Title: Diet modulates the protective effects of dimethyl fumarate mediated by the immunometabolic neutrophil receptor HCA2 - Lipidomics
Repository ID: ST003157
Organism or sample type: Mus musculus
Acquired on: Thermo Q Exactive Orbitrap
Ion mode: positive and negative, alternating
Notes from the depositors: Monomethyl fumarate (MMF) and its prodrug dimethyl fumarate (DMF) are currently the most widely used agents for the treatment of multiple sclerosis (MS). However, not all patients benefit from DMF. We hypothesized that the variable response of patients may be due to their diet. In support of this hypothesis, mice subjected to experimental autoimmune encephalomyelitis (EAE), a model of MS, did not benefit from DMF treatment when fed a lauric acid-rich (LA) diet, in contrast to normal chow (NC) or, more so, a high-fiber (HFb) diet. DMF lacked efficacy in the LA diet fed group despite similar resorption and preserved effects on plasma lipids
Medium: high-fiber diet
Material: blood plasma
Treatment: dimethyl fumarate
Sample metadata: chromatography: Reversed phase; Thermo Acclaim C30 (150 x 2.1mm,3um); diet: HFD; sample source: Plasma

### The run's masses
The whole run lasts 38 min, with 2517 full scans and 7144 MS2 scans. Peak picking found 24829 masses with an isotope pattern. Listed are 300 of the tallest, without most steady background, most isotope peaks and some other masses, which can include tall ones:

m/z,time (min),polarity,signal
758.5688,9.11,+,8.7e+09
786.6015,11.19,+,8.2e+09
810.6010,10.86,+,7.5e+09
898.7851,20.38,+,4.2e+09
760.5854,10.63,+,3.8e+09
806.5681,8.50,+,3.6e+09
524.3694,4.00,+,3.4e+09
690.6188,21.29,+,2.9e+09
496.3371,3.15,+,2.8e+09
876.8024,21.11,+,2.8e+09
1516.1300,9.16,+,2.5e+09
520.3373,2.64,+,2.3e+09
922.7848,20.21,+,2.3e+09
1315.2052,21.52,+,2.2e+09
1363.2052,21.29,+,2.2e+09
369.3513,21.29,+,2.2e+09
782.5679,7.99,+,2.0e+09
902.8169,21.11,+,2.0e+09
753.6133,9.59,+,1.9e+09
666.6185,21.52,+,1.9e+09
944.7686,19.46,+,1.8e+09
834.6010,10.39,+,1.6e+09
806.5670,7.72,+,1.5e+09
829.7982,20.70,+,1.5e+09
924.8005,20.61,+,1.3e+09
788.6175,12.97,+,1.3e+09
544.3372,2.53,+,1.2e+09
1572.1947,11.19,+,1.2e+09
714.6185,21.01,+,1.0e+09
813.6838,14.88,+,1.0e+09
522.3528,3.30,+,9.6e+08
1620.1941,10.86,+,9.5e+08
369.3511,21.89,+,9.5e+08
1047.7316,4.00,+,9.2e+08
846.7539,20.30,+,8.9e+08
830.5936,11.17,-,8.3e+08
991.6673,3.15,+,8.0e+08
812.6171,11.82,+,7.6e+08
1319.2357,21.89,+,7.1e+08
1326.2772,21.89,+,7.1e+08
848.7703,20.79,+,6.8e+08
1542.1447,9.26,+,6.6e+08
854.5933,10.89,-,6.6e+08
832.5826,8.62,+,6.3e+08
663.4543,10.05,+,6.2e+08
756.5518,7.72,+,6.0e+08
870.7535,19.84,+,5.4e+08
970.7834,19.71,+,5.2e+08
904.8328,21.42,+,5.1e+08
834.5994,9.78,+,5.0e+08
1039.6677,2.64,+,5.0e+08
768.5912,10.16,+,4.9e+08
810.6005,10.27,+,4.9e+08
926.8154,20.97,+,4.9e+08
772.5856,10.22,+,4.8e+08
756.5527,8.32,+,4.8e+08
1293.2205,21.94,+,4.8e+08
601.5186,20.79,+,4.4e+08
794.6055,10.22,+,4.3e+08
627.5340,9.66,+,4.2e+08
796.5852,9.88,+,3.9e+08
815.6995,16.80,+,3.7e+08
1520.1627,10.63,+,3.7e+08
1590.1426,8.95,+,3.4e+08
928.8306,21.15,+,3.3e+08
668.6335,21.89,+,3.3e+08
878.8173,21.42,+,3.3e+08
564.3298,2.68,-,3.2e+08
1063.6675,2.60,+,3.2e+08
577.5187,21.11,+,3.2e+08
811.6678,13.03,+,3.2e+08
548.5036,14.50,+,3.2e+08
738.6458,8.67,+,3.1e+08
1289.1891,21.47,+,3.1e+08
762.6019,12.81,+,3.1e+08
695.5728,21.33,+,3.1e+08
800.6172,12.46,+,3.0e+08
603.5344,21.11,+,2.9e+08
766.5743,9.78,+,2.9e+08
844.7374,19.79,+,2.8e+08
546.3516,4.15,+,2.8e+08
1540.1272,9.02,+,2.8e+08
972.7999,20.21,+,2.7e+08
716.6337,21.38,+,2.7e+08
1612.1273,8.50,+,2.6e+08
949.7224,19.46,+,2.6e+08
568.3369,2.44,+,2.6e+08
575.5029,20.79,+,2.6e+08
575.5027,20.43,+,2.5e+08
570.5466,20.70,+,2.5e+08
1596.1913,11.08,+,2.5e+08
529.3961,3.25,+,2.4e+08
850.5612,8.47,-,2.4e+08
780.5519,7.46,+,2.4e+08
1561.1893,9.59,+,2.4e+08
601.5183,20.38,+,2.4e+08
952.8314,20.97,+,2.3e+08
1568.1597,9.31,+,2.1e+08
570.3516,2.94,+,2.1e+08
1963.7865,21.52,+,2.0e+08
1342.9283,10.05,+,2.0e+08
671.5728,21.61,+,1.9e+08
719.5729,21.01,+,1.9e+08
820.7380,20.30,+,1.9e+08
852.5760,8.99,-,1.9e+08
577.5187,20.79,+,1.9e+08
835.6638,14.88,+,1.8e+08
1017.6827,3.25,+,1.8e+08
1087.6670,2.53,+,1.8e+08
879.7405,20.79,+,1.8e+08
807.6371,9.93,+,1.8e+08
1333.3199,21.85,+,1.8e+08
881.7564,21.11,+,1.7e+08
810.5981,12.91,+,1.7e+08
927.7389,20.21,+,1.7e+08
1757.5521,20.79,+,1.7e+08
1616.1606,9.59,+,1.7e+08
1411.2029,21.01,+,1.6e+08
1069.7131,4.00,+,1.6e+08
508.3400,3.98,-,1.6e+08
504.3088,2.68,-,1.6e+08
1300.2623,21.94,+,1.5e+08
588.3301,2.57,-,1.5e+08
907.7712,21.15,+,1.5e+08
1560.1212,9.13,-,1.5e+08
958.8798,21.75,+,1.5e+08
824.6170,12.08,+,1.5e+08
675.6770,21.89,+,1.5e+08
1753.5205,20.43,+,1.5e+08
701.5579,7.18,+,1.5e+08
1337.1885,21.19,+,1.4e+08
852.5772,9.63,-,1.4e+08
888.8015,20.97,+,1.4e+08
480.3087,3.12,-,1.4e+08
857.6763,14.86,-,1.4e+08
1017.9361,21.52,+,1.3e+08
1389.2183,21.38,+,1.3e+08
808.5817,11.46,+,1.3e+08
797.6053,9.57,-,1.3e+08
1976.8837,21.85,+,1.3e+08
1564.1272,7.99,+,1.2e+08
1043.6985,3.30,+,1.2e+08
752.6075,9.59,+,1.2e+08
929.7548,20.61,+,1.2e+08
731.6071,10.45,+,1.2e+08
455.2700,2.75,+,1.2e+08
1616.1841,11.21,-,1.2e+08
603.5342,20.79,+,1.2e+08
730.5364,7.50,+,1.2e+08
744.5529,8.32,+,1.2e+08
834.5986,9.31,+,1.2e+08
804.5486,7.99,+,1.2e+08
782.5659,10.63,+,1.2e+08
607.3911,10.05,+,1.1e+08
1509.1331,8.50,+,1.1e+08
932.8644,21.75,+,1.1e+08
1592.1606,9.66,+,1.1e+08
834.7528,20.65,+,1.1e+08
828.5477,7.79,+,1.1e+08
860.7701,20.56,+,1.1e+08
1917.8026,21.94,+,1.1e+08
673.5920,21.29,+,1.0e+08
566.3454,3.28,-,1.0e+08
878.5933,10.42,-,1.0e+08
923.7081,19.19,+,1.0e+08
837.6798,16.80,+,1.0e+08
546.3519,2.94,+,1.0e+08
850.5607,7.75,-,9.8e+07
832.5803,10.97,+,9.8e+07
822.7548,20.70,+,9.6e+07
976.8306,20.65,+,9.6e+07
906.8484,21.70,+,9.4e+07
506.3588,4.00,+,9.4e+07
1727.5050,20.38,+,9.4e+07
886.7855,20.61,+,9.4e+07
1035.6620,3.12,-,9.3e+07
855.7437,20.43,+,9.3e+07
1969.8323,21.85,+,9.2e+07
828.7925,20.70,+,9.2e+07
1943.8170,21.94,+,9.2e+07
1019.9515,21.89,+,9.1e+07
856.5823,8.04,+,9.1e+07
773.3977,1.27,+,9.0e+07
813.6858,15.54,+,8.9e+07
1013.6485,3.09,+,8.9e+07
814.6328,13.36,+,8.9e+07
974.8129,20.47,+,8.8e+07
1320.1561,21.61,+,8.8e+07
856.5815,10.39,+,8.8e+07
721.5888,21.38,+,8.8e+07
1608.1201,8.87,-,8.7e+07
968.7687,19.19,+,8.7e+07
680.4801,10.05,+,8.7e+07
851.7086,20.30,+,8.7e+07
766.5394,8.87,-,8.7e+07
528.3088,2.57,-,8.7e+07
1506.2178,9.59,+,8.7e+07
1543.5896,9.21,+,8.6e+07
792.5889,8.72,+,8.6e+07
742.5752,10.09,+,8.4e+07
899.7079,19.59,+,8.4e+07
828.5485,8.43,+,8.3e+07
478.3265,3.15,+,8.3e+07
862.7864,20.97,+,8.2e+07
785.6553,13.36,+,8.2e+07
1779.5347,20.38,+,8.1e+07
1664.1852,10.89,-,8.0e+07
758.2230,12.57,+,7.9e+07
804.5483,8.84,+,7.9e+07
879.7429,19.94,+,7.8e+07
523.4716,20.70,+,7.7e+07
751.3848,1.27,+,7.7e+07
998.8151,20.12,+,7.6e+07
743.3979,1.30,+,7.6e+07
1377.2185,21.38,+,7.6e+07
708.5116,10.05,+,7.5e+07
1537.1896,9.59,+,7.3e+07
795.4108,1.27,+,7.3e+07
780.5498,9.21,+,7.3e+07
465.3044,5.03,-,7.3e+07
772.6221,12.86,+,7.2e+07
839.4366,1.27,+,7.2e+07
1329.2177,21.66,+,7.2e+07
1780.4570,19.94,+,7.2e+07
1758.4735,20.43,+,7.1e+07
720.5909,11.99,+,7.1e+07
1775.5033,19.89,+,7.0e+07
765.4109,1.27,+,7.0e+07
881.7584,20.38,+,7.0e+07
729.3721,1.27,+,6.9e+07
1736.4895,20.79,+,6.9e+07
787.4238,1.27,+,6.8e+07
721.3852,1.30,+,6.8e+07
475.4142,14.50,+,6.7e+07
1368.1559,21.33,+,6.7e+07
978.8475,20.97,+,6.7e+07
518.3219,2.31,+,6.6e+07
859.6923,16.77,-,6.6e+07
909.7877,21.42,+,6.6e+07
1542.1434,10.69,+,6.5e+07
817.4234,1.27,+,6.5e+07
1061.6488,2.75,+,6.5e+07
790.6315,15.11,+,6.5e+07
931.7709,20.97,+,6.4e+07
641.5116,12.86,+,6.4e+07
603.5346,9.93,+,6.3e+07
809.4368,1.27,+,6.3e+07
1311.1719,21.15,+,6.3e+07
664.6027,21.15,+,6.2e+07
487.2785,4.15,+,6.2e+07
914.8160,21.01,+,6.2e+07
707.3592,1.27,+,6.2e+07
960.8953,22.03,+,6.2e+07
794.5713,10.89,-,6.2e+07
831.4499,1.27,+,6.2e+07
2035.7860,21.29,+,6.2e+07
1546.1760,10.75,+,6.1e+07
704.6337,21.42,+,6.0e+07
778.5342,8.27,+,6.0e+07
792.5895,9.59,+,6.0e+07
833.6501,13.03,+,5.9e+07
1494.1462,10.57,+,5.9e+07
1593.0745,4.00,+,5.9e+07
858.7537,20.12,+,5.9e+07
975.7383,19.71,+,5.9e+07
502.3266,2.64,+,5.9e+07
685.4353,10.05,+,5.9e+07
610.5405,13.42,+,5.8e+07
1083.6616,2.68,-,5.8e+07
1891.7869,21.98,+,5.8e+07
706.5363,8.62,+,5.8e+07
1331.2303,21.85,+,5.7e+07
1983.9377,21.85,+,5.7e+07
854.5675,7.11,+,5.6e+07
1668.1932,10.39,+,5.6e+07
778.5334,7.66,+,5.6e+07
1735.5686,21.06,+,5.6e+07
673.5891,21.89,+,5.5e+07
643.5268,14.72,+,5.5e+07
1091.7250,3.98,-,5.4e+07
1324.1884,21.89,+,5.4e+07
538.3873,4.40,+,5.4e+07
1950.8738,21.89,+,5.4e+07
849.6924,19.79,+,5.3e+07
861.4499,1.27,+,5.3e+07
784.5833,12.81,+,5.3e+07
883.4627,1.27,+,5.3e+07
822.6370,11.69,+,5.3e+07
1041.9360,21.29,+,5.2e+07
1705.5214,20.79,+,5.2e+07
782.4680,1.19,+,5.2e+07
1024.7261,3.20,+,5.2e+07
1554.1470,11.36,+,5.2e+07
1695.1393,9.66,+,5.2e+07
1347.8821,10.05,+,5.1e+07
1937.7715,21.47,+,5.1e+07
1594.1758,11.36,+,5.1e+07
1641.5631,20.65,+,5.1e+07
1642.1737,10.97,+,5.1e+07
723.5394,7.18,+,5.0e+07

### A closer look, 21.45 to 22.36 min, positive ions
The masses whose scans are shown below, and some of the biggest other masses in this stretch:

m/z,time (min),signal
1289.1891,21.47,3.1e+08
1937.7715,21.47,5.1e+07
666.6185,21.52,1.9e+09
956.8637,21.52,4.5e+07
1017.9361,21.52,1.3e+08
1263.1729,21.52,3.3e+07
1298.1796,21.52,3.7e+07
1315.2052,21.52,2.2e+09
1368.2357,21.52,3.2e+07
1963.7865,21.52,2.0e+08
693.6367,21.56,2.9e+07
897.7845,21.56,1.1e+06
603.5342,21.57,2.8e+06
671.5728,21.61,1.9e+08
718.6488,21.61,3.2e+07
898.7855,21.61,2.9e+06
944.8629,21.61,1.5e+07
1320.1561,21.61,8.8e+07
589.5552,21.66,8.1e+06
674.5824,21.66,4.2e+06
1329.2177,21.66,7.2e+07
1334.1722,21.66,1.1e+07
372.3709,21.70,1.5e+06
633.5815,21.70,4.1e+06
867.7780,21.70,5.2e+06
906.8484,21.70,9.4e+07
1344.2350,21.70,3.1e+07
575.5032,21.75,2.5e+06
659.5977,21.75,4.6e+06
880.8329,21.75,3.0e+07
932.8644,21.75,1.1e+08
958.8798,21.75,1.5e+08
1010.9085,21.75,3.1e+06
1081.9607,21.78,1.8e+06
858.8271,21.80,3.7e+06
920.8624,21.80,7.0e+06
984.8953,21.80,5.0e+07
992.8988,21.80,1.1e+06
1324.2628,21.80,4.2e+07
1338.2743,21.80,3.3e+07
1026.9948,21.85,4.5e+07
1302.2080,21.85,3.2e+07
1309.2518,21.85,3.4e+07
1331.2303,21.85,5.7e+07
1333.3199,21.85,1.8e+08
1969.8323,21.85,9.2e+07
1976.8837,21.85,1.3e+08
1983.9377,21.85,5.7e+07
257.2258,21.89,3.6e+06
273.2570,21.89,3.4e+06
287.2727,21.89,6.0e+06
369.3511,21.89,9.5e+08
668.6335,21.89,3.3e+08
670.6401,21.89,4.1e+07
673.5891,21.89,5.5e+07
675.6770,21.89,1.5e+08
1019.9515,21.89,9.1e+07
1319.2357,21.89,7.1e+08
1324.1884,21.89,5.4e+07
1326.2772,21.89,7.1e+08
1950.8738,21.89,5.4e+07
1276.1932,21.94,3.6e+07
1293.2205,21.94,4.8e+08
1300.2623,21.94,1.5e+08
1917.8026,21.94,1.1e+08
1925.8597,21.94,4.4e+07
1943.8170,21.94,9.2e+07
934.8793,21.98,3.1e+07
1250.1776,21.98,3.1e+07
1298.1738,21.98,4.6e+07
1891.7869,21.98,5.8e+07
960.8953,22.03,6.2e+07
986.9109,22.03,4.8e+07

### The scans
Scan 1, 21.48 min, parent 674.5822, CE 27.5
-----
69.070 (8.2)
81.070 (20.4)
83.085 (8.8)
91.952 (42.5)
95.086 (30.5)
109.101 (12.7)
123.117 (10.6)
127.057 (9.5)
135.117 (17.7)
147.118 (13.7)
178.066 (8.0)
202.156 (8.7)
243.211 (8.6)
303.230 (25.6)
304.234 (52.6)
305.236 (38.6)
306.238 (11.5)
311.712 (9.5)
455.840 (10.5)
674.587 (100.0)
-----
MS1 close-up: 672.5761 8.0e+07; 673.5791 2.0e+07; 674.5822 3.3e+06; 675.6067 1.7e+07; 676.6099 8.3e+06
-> Small ions: 147.118 C11H15+, 135.117 C10H15+, 123.117 C9H15+, 109.101 C8H13+, 95.086 C7H11+, 83.085 C6H11+, 81.070 C6H9+, 69.070 C5H9+. No formula scored well. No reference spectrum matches.

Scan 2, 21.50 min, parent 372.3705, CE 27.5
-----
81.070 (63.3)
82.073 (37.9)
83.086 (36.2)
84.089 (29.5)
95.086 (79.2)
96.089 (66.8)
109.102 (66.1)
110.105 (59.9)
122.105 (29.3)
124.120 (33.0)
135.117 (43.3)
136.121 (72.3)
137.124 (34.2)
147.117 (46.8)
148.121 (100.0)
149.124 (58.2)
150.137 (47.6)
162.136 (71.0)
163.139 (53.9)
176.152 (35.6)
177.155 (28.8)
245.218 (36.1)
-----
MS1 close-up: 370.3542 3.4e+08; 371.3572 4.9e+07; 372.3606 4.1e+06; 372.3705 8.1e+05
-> Small ions: 147.117 C11H15+, 135.117 C10H15+, 109.102 C8H13+, 95.086 C7H11+, 83.086 C6H11+, 81.070 C6H9+. No formula scored well. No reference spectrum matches. The spectrum may be mixed.

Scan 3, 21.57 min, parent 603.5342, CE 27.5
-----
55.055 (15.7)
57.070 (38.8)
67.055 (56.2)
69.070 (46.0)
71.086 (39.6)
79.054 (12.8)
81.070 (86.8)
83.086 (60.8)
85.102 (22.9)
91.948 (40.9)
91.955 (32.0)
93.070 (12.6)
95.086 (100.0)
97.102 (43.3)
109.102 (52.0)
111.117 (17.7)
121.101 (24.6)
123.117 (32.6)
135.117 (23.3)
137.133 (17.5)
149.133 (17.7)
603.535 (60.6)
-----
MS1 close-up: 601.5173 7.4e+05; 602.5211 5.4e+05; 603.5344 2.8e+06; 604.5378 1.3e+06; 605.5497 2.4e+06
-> Ion C39H71O4+, likely [M+H-H2O]+ of C39H72O5; structure open. Likely class: Glycerolipids.
Peaks:
603.535 precursor
149.133 C11H17+
137.133 C10H17+
135.117 C10H15+
123.117 C9H15+
121.101 C9H13+
111.117 C8H15+
109.102 C8H13+
97.102 C7H13+
95.086 C7H11+
93.070 C7H9+
85.102 C6H13+
83.086 C6H11+
81.070 C6H9+
79.054 C6H7+
71.086 C5H11+
69.070 C5H9+
67.055 C5H7+
57.070 C4H9+
55.055 C4H7+

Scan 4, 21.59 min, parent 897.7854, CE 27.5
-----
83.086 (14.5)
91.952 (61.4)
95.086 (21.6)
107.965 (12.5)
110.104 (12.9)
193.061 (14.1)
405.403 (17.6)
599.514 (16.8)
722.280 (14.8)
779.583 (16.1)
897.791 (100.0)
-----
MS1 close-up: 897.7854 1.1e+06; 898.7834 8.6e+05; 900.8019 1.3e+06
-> Ion formula probably C56H106NaO6+. Another ion of the same compound would help confirm this. Some main peaks are unassigned, so the spectrum may be mixed.

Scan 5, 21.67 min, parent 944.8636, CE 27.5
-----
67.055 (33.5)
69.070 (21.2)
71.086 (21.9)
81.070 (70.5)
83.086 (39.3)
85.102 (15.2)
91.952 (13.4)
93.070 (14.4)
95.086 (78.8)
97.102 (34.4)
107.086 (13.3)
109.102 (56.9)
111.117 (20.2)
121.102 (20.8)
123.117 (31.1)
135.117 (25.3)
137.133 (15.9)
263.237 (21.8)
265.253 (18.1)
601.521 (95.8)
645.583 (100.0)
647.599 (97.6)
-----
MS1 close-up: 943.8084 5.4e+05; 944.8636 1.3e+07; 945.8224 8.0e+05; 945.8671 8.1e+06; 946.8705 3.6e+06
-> Level 3: TG 57:3 | C60H110O6 | [M+NH4]+.
Peaks:
647.599 C42H79O4+
645.583 C42H77O4+
601.521 C39H69O4+
265.253 C18H33O+
263.237 C18H31O+
137.133 C10H17+
135.117 C10H15+
123.117 C9H15+
121.102 C9H13+
111.117 C8H15+
109.102 C8H13+
107.086 C8H11+
97.102 C7H13+
95.086 C7H11+
93.070 C7H9+
85.102 C6H13+
83.086 C6H11+
81.070 C6H9+
71.086 C5H11+
69.070 C5H9+
67.055 C5H7+

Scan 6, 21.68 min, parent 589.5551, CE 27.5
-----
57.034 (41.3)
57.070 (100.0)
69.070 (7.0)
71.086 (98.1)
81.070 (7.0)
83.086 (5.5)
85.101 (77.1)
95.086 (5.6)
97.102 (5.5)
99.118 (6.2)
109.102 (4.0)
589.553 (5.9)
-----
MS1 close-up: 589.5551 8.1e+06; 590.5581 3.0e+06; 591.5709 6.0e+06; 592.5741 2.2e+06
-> Ion formula C39H73O3+; adduct and structure open.
Peaks:
589.553 precursor
109.102 C8H13+
99.118 C7H15+
97.102 C7H13+
95.086 C7H11+
85.101 C6H13+
83.086 C6H11+
81.070 C6H9+
71.086 C5H11+
69.070 C5H9+
57.070 C4H9+
57.034 C3H5O+

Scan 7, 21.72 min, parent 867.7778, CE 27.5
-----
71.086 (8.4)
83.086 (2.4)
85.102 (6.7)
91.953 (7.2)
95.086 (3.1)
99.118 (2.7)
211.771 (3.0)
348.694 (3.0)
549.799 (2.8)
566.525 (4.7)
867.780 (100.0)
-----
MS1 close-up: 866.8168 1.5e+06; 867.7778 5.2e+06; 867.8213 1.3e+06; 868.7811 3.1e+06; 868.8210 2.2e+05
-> Ion formula probably C55H104NaO5+.
Peaks:
867.780 precursor
99.118 C7H15+
95.086 C7H11+
85.102 C6H13+
83.086 C6H11+
71.086 C5H11+

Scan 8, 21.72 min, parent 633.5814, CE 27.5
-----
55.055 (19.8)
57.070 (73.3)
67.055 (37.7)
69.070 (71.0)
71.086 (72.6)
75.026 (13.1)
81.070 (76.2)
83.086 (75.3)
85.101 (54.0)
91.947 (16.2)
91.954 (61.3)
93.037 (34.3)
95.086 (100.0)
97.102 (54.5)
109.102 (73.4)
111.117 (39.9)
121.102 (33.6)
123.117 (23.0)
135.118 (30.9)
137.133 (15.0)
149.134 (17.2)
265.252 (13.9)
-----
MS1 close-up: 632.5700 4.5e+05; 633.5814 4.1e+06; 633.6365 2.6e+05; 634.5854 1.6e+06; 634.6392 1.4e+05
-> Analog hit: DG 34:1 | [M+H-H2O]+ | delta +56.0626 | +C4H8. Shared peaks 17, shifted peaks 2. Ion formula C41H77O4+. Most simply C4H8 more (longer chain), position undetermined. The formula is firmer than the structure.
Peaks:
265.252 C18H33O+
149.134 C11H17+
137.133 C10H17+
135.118 C10H15+
123.117 C9H15+
121.102 C9H13+
111.117 C8H15+
109.102 C8H13+
97.102 C7H13+
95.086 C7H11+
85.101 C6H13+
83.086 C6H11+
81.070 C6H9+
71.086 C5H11+
69.070 C5H9+
67.055 C5H7+
57.070 C4H9+
55.055 C4H7+

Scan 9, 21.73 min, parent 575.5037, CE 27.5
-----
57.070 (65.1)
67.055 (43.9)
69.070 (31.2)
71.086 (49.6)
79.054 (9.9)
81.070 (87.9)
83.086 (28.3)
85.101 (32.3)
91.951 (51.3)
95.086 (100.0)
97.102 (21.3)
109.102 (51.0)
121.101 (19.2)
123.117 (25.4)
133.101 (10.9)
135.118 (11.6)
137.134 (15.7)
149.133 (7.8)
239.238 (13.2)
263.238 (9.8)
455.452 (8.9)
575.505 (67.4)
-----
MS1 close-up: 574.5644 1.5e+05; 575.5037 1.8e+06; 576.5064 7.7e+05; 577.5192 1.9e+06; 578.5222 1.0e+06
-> Ion formula C37H67O4+; adduct and structure open. Likely class: Glycerolipids.
Peaks:
575.505 precursor
263.238 C18H31O+
239.238 C16H31O+
149.133 C11H17+
137.134 C10H17+
135.118 C10H15+
133.101 C10H13+
123.117 C9H15+
121.101 C9H13+
109.102 C8H13+
97.102 C7H13+
95.086 C7H11+
85.101 C6H13+
83.086 C6H11+
81.070 C6H9+
79.054 C6H7+
71.086 C5H11+
69.070 C5H9+
67.055 C5H7+
57.070 C4H9+

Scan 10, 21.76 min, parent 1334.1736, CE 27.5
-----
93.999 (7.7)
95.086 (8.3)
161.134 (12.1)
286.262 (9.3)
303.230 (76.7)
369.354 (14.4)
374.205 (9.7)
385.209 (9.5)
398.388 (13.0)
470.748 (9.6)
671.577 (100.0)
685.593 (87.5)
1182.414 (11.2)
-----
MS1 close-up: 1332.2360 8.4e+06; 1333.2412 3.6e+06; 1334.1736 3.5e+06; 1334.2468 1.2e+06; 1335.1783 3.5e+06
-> Small ions: 161.134 C12H17+, 95.086 C7H11+. No formula scored well. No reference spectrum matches.

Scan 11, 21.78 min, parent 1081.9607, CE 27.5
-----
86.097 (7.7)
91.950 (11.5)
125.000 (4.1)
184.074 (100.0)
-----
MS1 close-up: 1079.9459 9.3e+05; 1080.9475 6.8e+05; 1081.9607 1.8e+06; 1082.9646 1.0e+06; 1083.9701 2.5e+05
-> Ion formula probably C65H130N2O7P+.
Peaks:
184.074 C5H15NO4P+
125.000 C2H6O4P+
86.097 C5H12N+

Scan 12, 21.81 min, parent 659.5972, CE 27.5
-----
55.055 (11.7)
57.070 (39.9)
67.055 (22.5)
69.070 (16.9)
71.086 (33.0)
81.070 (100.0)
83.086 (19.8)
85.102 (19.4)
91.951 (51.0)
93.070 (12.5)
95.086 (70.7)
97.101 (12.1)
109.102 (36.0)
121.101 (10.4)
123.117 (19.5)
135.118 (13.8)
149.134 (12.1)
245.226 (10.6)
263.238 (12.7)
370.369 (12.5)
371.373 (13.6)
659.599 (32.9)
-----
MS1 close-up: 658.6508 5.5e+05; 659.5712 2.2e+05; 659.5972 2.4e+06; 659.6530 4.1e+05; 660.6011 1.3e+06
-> Ion C43H79O4+, likely [M+H-H2O]+ of C43H80O5; structure open. Likely class: Glycerolipids.
Peaks:
659.599 precursor
263.238 C18H31O+
245.226 C18H29+
149.134 C11H17+
135.118 C10H15+
123.117 C9H15+
121.101 C9H13+
109.102 C8H13+
97.101 C7H13+
95.086 C7H11+
93.070 C7H9+
85.102 C6H13+
83.086 C6H11+
81.070 C6H9+
71.086 C5H11+
69.070 C5H9+
67.055 C5H7+
57.070 C4H9+
55.055 C4H7+

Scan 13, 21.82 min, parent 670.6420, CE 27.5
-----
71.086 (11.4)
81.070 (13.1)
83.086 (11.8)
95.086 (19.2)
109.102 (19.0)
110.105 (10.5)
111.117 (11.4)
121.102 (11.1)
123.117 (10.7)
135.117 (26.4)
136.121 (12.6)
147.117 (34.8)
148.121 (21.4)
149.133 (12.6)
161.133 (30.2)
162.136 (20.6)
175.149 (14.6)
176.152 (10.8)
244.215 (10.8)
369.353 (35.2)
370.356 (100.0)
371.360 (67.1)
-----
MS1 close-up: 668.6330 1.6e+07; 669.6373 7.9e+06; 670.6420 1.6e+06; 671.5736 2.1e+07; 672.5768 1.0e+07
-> Ion formula probably C45H82NO2+. What was isolated is the M+2 isotope of that ion.

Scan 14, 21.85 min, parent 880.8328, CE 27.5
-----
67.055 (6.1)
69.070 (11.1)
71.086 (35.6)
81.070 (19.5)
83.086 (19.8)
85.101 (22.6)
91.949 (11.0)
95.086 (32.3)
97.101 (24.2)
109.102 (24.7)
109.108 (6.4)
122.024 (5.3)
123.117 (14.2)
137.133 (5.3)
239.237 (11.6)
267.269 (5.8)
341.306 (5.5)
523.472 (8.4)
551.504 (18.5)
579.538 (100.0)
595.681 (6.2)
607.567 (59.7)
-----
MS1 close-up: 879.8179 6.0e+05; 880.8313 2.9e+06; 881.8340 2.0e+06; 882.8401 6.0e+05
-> Level 3: TG 52:0 | C55H106O6 | [M+NH4]+.
Peaks:
607.567 C39H75O4+
579.538 C37H71O4+
551.504 C35H67O4+
523.472 C33H63O4+
341.306 C21H41O3+
267.269 C18H35O+
239.237 C16H31O+
137.133 C10H17+
123.117 C9H15+
122.024 C6H4NO2+
109.102 C8H13+
97.101 C7H13+
95.086 C7H11+
85.101 C6H13+
83.086 C6H11+
81.070 C6H9+
71.086 C5H11+
69.070 C5H9+
67.055 C5H7+

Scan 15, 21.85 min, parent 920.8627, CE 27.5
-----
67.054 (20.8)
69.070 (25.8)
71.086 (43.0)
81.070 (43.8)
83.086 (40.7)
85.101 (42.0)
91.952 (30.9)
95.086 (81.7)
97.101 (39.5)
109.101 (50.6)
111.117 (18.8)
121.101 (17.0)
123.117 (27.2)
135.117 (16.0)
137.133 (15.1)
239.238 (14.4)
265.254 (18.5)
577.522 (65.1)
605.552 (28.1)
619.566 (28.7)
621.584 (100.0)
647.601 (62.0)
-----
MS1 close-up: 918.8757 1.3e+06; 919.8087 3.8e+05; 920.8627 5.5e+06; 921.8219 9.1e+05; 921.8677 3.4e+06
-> Lipid: TG 55:1 (C58H110O6, [M+NH4]+).
Peaks:
647.601 C42H79O4+
621.584 C40H77O4+
619.566 C40H75O4+
605.552 C39H73O4+
577.522 C37H69O4+
265.254 C18H33O+
239.238 C16H31O+
137.133 C10H17+
135.117 C10H15+
123.117 C9H15+
121.101 C9H13+
111.117 C8H15+
109.101 C8H13+
97.101 C7H13+
95.086 C7H11+
85.101 C6H13+
83.086 C6H11+
81.070 C6H9+
71.086 C5H11+
69.070 C5H9+
67.054 C5H7+

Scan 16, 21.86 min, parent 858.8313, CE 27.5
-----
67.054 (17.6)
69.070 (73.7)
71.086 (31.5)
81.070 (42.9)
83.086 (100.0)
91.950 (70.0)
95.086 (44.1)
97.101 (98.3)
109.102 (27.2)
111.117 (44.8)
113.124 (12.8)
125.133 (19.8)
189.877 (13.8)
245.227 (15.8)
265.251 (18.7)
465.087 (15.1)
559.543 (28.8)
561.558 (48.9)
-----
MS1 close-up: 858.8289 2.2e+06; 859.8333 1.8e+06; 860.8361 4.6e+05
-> Small ions: 125.133 C9H17+, 111.117 C8H15+, 109.102 C8H13+, 97.101 C7H13+, 95.086 C7H11+, 83.086 C6H11+, 81.070 C6H9+, 71.086 C5H11+, 69.070 C5H9+, 67.054 C5H7+. No formula scored well. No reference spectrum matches.

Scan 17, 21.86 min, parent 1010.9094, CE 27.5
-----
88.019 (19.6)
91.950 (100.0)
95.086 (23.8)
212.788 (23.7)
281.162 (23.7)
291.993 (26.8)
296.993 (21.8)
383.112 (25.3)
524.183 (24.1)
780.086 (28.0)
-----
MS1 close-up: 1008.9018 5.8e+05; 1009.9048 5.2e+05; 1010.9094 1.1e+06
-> Ion formula probably C65H120NO6+. Some main peaks are unassigned, so the spectrum may be mixed.

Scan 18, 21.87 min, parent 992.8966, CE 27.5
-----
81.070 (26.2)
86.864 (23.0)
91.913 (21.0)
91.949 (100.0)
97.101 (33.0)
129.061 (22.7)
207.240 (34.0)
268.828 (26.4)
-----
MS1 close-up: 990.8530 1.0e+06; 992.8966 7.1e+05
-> Small ions: 97.101 C7H13+, 81.070 C6H9+. No formula scored well. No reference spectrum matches.

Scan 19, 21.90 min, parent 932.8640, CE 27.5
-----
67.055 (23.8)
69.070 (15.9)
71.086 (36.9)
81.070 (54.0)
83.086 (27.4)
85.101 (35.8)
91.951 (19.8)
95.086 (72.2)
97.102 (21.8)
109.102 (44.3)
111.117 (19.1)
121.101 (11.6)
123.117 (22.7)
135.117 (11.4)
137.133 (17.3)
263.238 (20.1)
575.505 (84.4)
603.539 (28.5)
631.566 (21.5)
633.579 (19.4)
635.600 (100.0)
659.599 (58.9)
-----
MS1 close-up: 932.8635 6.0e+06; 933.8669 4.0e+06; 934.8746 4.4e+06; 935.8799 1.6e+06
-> triacylglycerol; TG 56:2; C59H110O6; [M+NH4]+.
Peaks:
659.599 C43H79O4+
635.600 C41H79O4+
633.579 C41H77O4+
631.566 C41H75O4+
603.539 C39H71O4+
575.505 C37H67O4+
263.238 C18H31O+
137.133 C10H17+
135.117 C10H15+
123.117 C9H15+
121.101 C9H13+
111.117 C8H15+
109.102 C8H13+
97.102 C7H13+
95.086 C7H11+
85.101 C6H13+
83.086 C6H11+
81.070 C6H9+
71.086 C5H11+
69.070 C5H9+
67.055 C5H7+

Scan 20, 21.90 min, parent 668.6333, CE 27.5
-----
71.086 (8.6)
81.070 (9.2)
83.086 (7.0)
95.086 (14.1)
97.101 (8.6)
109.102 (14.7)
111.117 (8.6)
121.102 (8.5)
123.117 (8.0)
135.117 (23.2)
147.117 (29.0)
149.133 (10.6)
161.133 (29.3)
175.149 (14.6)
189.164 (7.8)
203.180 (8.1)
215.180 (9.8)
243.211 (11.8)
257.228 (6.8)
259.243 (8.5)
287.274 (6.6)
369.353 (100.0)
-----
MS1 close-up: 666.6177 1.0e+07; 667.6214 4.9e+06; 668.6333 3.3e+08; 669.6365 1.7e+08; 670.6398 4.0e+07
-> [M+NH4]+ of CE 18:1, C45H78O2 (rule-based lipid annotation).
Peaks:
369.353 C27H45+
287.274 C21H35+
259.243 C19H31+
257.228 C19H29+
243.211 C18H27+
215.180 C16H23+
203.180 C15H23+
189.164 C14H21+
175.149 C13H19+
161.133 C12H17+
149.133 C11H17+
147.117 C11H15+
135.117 C10H15+
123.117 C9H15+
121.102 C9H13+
111.117 C8H15+
109.102 C8H13+
97.101 C7H13+
95.086 C7H11+
83.086 C6H11+
81.070 C6H9+
71.086 C5H11+

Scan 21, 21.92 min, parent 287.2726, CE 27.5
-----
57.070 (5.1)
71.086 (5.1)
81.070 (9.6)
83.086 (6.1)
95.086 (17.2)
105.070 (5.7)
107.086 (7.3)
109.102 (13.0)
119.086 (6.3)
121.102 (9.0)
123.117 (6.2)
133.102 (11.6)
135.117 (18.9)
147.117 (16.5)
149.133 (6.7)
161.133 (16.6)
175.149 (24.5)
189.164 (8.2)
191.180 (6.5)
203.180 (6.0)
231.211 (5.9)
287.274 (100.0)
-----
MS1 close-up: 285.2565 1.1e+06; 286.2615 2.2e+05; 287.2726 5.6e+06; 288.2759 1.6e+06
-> Ion formula C21H35+; adduct and structure open.
Peaks:
287.274 precursor
231.211 C17H27+ loss of C4H8
203.180 C15H23+ loss of C6H12
191.180 C14H23+ loss of C7H12
189.164 C14H21+ loss of C7H14
175.149 C13H19+ loss of C8H16
161.133 C12H17+ loss of C9H18
149.133 C11H17+ loss of C10H18
147.117 C11H15+ loss of C10H20
135.117 C10H15+ loss of C11H20
133.102 C10H13+ loss of C11H22
123.117 C9H15+ loss of C12H20
121.102 C9H13+ loss of C12H22
119.086 C9H11+ loss of C12H24
109.102 C8H13+ loss of C13H22
107.086 C8H11+ loss of C13H24
105.070 C8H9+ loss of C13H26
95.086 C7H11+ loss of C14H24
83.086 C6H11+
81.070 C6H9+
71.086 C5H11+
57.070 C4H9+

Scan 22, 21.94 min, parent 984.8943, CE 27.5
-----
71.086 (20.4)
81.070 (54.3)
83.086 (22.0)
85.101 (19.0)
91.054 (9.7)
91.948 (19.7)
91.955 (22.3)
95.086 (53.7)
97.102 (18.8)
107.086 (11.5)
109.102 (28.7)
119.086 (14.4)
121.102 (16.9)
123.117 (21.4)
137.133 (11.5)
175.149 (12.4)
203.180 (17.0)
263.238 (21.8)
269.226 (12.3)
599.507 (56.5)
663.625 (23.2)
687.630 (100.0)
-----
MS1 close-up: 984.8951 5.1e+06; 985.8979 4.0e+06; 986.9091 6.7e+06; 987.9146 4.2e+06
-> [M+NH4]+ of TG 60:4, C63H114O6 (rule-based lipid annotation). Only the total of carbons and double bonds is known.
Peaks:
687.630 C45H83O4+
663.625 C43H83O4+
599.507 C39H67O4+
269.226 C20H29+
263.238 C18H31O+
203.180 C15H23+
175.149 C13H19+
137.133 C10H17+
123.117 C9H15+
121.102 C9H13+
119.086 C9H11+
109.102 C8H13+
107.086 C8H11+
97.102 C7H13+
95.086 C7H11+
91.054 C7H7+
85.101 C6H13+
83.086 C6H11+
81.070 C6H9+
71.086 C5H11+

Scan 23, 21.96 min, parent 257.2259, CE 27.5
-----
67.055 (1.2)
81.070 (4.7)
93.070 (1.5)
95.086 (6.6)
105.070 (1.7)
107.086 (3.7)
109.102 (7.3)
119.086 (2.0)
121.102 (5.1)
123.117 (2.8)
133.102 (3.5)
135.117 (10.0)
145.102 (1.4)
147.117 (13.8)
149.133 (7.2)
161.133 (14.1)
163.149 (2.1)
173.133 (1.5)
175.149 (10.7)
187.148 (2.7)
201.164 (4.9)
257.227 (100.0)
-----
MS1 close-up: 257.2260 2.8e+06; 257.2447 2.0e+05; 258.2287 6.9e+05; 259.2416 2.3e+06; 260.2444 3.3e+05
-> Ion formula C19H29+; adduct and structure open. Likely class: Steroids and steroid derivatives.
Possible structures (probability):
Androstane-3,17-diol, CC12CCC3C(CCC4CC(O)CCC43C)C1CCC2O as [M+H-2H2O]+: 17%
CC12CCCC1C1CC=C3CC(O)CCC3(C)C1CC2 as [M+H-H2O]+: 9%
CC12CCCC=C1CCC1C2CCC2(C)C(O)CCC12 as [M+H-H2O]+: 9%
none of these: 65%
Peaks:
257.227 precursor
201.164 C15H21+ loss of C4H8
187.148 C14H19+ loss of C5H10
175.149 C13H19+ loss of C6H10
173.133 C13H17+ loss of C6H12
163.149 C12H19+ loss of C7H10
161.133 C12H17+ loss of C7H12
149.133 C11H17+ loss of C8H12
147.117 C11H15+ loss of C8H14
145.102 C11H13+ loss of C8H16
135.117 C10H15+ loss of C9H14
133.102 C10H13+ loss of C9H16
123.117 C9H15+ loss of C10H14
121.102 C9H13+ loss of C10H16
119.086 C9H11+ loss of C10H18
109.102 C8H13+ loss of C11H16
107.086 C8H11+ loss of C11H18
105.070 C8H9+ loss of C11H20
95.086 C7H11+ loss of C12H18
93.070 C7H9+ loss of C12H20
81.070 C6H9+ loss of C13H20
67.055 C5H7+ loss of C14H22

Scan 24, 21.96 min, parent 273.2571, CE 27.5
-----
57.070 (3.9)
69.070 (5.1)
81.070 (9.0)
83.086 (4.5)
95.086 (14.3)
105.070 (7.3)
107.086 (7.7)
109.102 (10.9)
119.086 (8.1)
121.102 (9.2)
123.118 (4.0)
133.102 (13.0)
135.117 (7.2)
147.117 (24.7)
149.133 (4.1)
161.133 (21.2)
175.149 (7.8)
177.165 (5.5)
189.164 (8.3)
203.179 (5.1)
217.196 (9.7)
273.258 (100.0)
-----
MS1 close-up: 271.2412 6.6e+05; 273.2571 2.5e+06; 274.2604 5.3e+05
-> Ion formula C20H33+; adduct and structure open.
Peaks:
273.258 precursor
217.196 C16H25+ loss of C4H8
203.179 C15H23+ loss of C5H10
189.164 C14H21+ loss of C6H12
177.165 C13H21+ loss of C7H12
175.149 C13H19+ loss of C7H14
161.133 C12H17+ loss of C8H16
149.133 C11H17+ loss of C9H16
147.117 C11H15+ loss of C9H18
135.117 C10H15+ loss of C10H18
133.102 C10H13+ loss of C10H20
123.118 C9H15+ loss of C11H18
121.102 C9H13+ loss of C11H20
119.086 C9H11+ loss of C11H22
109.102 C8H13+ loss of C12H20
107.086 C8H11+ loss of C12H22
105.070 C8H9+ loss of C12H24
95.086 C7H11+ loss of C13H22
83.086 C6H11+ loss of C14H22
81.070 C6H9+ loss of C14H24
69.070 C5H9+
57.070 C4H9+

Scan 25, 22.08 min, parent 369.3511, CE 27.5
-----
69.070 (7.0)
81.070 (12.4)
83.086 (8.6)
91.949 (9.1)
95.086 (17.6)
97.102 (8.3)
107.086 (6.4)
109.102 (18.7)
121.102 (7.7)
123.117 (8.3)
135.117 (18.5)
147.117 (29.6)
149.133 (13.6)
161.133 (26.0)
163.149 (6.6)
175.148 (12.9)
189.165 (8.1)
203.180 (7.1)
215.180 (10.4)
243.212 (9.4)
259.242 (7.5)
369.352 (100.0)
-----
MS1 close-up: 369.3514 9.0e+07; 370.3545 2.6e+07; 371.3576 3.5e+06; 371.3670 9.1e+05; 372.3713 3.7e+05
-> Ion formula C27H45+; adduct and structure open. Likely class: Steroids and steroid derivatives. May be an in-source fragment.
Peaks:
369.352 precursor
259.242 C19H31+ loss of C8H14
243.212 C18H27+ loss of C9H18
215.180 C16H23+ loss of C11H22
203.180 C15H23+ loss of C12H22
189.165 C14H21+ loss of C13H24
175.148 C13H19+ loss of C14H26
163.149 C12H19+
161.133 C12H17+
149.133 C11H17+
147.117 C11H15+
135.117 C10H15+
123.117 C9H15+
121.102 C9H13+
109.102 C8H13+
107.086 C8H11+
97.102 C7H13+
95.086 C7H11+
83.086 C6H11+
81.070 C6H9+
69.070 C5H9+

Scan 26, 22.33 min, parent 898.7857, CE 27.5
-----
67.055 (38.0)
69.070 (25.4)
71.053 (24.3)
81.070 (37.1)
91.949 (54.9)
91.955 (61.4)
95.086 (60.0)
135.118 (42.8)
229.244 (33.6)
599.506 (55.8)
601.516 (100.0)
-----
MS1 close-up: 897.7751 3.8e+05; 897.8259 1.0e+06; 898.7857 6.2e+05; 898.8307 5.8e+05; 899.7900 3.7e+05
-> triacylglycerol; TG 54:5; C57H100O6; [M+NH4]+. Only the total of carbons and double bonds is known.
Peaks:
601.516 C39H69O4+
599.506 C39H67O4+
135.118 C10H15+
95.086 C7H11+
81.070 C6H9+
69.070 C5H9+
67.055 C5H7+

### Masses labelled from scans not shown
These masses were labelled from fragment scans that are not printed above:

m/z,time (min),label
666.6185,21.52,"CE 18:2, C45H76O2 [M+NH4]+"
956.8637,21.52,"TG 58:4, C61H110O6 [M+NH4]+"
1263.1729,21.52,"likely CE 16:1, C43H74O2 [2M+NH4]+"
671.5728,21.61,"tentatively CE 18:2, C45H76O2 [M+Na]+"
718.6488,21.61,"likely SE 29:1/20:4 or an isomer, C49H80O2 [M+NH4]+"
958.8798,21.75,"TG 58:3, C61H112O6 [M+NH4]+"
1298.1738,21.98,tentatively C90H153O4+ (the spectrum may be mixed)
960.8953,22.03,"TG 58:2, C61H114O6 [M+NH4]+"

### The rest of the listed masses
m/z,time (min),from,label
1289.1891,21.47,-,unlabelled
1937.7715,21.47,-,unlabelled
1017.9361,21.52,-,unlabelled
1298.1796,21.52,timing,probably [2M+H]+ of the molecule that gives 666.6185 (CE 18:2)
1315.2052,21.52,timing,probably [2M+NH4]+ of the molecule that gives 666.6185 (CE 18:2)
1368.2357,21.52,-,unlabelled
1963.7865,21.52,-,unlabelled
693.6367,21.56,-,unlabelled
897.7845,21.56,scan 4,tentatively C56H106NaO6+ (the spectrum may be mixed)
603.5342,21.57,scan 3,probably C39H72O5 [M+H-H2O]+
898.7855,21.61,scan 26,"TG 54:5, C57H100O6 [M+NH4]+"
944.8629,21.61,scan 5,"TG 57:3, C60H110O6 [M+NH4]+"
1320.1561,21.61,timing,probably [2M+Na]+ of the molecule that gives 671.5728 (tentatively CE 18:2)
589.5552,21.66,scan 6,C39H73O3+
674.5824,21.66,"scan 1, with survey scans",probably an isotope peak of 671.5728
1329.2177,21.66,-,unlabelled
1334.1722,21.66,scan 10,unlabelled
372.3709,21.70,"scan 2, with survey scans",probably an isotope peak of 371.3669
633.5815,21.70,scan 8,C41H77O4+
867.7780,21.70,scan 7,tentatively C55H104NaO5+
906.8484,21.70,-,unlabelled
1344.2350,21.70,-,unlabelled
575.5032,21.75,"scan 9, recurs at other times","C37H67O4+ (perhaps background, or a peak's tail)"
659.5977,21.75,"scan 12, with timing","C43H79O4+, probably an in-source fragment of the molecule that gives 932.8644 (TG 56:2)"
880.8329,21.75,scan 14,"TG 52:0, C55H106O6 [M+NH4]+"
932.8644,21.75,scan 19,"TG 56:2, C59H110O6 [M+NH4]+"
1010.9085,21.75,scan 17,tentatively C65H120NO6+ (the spectrum may be mixed)
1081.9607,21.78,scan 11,tentatively C65H130N2O7P+
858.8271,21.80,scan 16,unlabelled
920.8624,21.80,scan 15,"TG 55:1, C58H110O6 [M+NH4]+"
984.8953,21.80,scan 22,"TG 60:4, C63H114O6 [M+NH4]+"
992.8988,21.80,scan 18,unlabelled
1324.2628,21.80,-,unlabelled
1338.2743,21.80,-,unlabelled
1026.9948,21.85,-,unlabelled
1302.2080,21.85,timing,probably [2M+H]+ of the molecule that gives 668.6335 (CE 18:1)
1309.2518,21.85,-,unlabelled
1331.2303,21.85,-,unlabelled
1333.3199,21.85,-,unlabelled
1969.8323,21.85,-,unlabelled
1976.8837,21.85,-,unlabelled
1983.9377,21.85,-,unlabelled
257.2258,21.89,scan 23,C19H29+
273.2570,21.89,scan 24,C20H33+
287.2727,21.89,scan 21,C21H35+
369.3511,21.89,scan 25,C27H45+
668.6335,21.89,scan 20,"CE 18:1, C45H78O2 [M+NH4]+"
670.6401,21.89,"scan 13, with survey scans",probably an isotope peak of 668.6335
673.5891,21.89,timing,probably [M+Na]+ of the molecule that gives 668.6335 (CE 18:1)
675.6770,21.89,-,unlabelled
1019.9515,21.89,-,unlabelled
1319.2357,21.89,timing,probably [2M+NH4]+ of the molecule that gives 668.6335 (CE 18:1)
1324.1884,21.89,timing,probably [2M+Na]+ of the molecule that gives 668.6335 (CE 18:1)
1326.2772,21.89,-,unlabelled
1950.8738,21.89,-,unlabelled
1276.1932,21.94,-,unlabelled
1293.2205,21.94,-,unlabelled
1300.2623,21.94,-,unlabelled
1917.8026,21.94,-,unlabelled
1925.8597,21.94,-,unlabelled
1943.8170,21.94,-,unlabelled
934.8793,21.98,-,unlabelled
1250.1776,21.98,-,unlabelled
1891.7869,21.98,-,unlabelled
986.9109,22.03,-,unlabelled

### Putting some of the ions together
- At 21.52 min, 3 masses probably come from one molecule, CE 18:2 (C45H76O2): 666.6185 [M+NH4]+, 1298.1796 [2M+H]+ and 1315.2052 [2M+NH4]+.
- At 21.61 min, 2 masses probably come from one molecule, tentatively CE 18:2 (C45H76O2): 671.5728 [M+Na]+ and 1320.1561 [2M+Na]+.
- At 21.75 min, 2 masses probably come from one molecule, TG 56:2 (C59H110O6): 932.8644 [M+NH4]+ and 659.5977 fragment.
- At 21.89 min, 5 masses probably come from one molecule, CE 18:1 (C45H78O2): 668.6335 [M+NH4]+, 673.5891 [M+Na]+, 1302.2080 [2M+H]+, 1324.1884 [2M+Na]+ and 1319.2357 [2M+NH4]+.